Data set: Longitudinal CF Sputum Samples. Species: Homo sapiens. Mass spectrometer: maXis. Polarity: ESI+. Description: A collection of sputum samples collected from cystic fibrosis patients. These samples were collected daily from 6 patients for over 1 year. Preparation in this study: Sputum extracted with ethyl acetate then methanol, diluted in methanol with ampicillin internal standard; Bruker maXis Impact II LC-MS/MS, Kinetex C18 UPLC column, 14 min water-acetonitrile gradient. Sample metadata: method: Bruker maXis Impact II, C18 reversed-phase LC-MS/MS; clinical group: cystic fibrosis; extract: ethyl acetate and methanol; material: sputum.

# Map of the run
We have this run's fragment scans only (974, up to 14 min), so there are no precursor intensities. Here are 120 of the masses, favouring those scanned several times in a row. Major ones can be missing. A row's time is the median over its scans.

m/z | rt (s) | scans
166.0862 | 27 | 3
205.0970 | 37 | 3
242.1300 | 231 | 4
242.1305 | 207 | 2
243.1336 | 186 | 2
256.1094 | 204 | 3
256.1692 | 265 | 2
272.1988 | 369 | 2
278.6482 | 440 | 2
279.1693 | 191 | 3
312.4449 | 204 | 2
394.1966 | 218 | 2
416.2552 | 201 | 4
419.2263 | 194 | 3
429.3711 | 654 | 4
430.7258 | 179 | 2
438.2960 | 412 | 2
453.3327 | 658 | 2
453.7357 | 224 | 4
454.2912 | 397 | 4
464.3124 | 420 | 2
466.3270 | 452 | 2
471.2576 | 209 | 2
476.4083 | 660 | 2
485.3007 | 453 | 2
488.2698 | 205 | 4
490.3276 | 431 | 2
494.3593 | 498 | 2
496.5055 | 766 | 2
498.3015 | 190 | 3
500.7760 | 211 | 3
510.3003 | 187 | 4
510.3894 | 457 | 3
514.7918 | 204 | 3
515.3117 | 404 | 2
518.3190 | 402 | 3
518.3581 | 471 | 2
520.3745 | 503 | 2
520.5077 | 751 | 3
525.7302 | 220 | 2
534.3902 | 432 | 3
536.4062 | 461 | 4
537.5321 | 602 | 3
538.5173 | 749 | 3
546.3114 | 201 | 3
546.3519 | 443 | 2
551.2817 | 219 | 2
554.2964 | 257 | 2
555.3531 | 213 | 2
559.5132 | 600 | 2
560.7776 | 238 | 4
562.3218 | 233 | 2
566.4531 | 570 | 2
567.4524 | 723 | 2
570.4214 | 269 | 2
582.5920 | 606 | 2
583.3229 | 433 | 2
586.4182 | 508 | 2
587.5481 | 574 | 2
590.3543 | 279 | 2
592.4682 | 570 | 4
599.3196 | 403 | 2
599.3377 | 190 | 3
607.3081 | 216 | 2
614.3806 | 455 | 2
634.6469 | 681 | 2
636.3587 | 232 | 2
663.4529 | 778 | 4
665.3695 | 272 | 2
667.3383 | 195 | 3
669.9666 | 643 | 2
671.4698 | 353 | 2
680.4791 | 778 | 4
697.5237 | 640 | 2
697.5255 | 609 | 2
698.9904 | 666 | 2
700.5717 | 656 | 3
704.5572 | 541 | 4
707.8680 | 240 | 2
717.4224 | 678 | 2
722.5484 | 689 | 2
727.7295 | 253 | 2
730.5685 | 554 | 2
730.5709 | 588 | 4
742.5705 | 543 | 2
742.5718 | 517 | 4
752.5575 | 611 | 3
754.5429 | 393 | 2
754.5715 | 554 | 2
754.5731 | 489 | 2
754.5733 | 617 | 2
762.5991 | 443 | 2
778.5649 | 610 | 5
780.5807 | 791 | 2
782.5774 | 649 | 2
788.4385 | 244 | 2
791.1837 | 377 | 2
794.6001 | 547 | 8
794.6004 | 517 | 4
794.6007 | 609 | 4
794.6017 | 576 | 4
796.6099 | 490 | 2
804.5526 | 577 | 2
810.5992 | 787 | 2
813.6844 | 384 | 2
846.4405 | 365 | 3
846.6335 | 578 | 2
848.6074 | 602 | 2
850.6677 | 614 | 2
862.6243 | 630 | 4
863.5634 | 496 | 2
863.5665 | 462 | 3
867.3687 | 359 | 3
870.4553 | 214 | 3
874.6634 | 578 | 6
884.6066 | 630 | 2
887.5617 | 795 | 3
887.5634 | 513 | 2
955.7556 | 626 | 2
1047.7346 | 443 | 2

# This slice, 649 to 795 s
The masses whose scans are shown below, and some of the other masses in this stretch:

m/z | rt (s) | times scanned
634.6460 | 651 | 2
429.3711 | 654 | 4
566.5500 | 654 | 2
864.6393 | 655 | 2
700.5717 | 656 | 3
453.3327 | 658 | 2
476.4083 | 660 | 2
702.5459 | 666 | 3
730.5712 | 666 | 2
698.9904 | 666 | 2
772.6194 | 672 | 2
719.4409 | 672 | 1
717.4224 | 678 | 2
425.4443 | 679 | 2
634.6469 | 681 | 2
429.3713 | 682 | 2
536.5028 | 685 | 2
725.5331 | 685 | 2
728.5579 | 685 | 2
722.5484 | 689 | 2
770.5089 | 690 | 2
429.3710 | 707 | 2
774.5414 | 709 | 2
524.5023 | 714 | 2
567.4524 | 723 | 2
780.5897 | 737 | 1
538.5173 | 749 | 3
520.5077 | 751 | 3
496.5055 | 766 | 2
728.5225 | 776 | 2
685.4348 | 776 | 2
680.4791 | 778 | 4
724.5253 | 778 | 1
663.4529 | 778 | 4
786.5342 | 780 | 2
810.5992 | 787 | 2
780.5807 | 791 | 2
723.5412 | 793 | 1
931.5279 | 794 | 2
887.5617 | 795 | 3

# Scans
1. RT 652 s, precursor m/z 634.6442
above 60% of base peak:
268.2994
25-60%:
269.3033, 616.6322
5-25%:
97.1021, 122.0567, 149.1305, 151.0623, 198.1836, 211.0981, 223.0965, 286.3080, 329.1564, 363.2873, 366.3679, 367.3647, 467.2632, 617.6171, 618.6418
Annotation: Best ion formula, uncertain: C42H84NO2+. This scan alone may not settle the call.

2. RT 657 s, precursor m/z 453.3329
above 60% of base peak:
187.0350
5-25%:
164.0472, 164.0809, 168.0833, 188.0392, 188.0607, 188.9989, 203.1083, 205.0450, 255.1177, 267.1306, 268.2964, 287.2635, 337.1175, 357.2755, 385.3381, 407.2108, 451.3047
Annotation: Best ion formula, uncertain: C28H46NaO3+. This ion alone may not settle the call.

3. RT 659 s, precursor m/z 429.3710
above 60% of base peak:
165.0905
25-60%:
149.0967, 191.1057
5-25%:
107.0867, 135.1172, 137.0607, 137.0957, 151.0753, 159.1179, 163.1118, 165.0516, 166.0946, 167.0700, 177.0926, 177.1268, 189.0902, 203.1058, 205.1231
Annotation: Fragment formulas: 205.1231 C13H17O2+, 165.0905 C10H13O2+, 149.0967 C10H13O+. Best ion formula, uncertain: C29H49O2+.

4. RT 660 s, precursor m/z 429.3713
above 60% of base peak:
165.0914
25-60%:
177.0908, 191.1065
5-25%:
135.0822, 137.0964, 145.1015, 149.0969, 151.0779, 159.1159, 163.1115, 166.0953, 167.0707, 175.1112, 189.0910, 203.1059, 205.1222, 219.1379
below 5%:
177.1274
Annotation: Assigned product ions: 205.1222 C13H17O2+, 191.1065 C12H15O2+, 177.0908 C11H13O2+, 165.0914 C10H13O2+. Best ion formula, uncertain: C29H49O2+.

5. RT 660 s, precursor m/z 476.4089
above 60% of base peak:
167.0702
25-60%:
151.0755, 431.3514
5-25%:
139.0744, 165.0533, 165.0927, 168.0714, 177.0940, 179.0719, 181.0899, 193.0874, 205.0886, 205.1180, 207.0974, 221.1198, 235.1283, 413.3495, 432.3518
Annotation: Best ion formula, uncertain: C30H54NO3+. This scan alone may not settle the call.

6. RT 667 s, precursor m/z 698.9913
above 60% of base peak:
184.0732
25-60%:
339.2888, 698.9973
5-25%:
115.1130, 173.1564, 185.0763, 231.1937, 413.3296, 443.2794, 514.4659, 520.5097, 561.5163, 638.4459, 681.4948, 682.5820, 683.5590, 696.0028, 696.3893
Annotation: By mass alone: 115.1130 C7H15O+.

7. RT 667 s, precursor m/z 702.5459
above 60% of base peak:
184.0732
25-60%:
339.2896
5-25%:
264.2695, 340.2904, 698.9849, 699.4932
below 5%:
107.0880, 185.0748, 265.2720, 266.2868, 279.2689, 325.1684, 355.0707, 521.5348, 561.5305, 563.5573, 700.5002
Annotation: Best ion formula, uncertain: C39H77NO7P+. This scan alone may not settle the call.

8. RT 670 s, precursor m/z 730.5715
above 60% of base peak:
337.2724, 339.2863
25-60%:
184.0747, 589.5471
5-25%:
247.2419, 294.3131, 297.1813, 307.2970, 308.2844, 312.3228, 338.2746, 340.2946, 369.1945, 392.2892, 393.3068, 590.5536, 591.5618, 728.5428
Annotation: Peaks explained: 590.5536 C38H72NO3+, 337.2724 C21H37O3+. Best ion formula, uncertain: C41H81NO7P+. Likely class: Glycerophospholipids.

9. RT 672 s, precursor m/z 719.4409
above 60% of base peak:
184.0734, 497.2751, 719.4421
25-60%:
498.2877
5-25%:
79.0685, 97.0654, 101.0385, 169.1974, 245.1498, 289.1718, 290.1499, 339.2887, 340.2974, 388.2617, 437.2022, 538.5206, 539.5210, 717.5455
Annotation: By mass alone: 101.0385 C8H5+, 97.0654 C6H9O+.

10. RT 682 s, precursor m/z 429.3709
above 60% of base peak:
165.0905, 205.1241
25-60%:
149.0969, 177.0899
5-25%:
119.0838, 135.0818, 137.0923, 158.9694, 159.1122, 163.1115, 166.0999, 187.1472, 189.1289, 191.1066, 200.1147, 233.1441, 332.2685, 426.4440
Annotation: Ion formula C29H49O2+; adduct and structure open. This scan alone may not settle the call.

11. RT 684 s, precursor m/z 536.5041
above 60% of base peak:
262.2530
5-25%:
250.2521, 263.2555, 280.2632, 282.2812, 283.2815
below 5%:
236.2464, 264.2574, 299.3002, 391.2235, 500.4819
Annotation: Assigned product ions: 282.2812 C18H36NO+, 280.2632 C18H34NO+, 262.2530 C18H32N+, 250.2521 C17H32N+. Tentatively the lipid Cer 34:2;O2 (C34H65NO3, [M+H]+).

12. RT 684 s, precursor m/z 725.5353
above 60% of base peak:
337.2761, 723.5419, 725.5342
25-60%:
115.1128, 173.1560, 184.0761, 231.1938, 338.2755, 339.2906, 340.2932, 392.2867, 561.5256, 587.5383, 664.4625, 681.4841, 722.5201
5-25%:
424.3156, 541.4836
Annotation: By mass alone: 115.1128 C7H15O+.

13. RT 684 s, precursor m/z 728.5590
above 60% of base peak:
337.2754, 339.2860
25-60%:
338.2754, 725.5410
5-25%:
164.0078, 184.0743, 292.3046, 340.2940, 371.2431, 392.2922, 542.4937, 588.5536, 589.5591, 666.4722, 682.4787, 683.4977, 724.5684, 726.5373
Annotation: Fragment formulas: 683.4977 C39H72O7P+, 589.5591 C39H73O3+, 337.2754 C21H37O3+. Best ion formula, uncertain: C41H79NO7P+.

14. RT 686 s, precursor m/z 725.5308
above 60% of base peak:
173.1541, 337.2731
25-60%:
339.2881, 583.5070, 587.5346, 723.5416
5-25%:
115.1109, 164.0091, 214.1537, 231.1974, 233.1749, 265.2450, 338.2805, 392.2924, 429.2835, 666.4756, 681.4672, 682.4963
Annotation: No confident match or formula.

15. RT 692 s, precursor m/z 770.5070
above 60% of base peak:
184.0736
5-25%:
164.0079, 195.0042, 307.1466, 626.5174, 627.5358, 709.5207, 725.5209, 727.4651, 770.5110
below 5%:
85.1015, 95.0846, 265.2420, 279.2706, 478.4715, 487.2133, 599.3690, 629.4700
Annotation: Best ion formula, uncertain: C43H74NNaO7P+. This ion alone may not settle the call.

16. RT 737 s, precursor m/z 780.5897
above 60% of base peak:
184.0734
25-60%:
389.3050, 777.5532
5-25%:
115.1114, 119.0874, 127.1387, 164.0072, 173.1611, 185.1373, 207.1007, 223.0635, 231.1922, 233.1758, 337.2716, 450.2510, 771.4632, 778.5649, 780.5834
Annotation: Assigned product ions: 389.3050 C25H41O3+, 233.1758 C12H25O4+, 207.1007 C12H15O3+, 115.1114 C7H15O+. C45H83NO7P+; most likely C45H82NO7P as [M+H]+. No structure assigned. Likely class: Glycerophospholipids.

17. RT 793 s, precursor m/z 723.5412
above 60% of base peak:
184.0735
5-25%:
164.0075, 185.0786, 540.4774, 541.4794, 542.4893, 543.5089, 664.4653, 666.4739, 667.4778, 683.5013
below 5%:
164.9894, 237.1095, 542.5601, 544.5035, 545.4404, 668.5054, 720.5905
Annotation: C41H76N2O6P+; most likely C41H75N2O6P as [M+H]+. No structure assigned. Likely class: Sphingolipids.

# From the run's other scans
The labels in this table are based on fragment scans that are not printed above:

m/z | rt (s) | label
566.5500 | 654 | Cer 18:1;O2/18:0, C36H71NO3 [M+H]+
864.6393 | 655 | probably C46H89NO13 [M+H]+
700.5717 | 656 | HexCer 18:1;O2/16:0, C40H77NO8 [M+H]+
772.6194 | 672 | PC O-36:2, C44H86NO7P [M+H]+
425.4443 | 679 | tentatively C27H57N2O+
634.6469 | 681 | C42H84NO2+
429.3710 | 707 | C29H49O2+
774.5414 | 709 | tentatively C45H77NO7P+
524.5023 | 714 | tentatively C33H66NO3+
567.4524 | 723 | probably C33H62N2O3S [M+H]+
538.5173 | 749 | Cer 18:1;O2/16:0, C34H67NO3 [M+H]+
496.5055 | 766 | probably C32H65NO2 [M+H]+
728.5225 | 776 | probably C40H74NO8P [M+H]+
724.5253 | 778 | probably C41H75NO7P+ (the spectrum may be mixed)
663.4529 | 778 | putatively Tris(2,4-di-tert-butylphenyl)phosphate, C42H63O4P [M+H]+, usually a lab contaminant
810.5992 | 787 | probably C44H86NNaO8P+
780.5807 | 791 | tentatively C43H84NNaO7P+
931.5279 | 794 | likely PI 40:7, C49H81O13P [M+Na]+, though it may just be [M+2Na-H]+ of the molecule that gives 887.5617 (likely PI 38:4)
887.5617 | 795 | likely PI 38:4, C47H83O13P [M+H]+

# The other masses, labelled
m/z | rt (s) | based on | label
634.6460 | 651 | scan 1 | tentatively C42H84NO2+
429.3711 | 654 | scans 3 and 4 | tentatively C29H49O2+
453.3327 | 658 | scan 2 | tentatively C28H46NaO3+
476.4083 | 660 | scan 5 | tentatively C30H54NO3+
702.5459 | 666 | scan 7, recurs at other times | tentatively C39H77NO7P+ (perhaps background, or a peak's tail)
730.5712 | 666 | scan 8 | tentatively C41H81NO7P+
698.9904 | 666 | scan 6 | unlabelled
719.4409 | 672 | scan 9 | unlabelled
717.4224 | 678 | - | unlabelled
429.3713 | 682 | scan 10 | probably C29H49O2+
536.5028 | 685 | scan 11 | tentatively Cer 34:2;O2, C34H65NO3 [M+H]+
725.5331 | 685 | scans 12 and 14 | unlabelled
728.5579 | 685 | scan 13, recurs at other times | tentatively C41H79NO7P+ (perhaps background, or a peak's tail)
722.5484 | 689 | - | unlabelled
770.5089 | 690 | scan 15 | tentatively C43H74NNaO7P+
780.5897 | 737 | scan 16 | probably C45H82NO7P [M+H]+
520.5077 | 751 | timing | probably [M+H-H2O]+ of the molecule that gives 538.5173 (Cer 18:1;O2/16:0)
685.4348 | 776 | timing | probably [M+Na]+ of the molecule that gives 663.4529 (putatively Tris(2,4-di-tert-butylphenyl)phosphate), usually a lab contaminant
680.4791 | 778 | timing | probably [M+NH4]+ of the molecule that gives 663.4529 (putatively Tris(2,4-di-tert-butylphenyl)phosphate), usually a lab contaminant
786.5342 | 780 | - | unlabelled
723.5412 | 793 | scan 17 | probably C41H75N2O6P [M+H]+

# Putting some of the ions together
- At 749 s, 2 masses probably come from one molecule, Cer 18:1;O2/16:0 (C34H67NO3): 538.5173 [M+H]+ and 520.5077 [M+H-H2O]+.
- At 778 s, 3 masses probably come from one molecule, putatively Tris(2,4-di-tert-butylphenyl)phosphate (C42H63O4P), usually a lab contaminant: 663.4529 [M+H]+, 685.4348 [M+Na]+ and 680.4791 [M+NH4]+.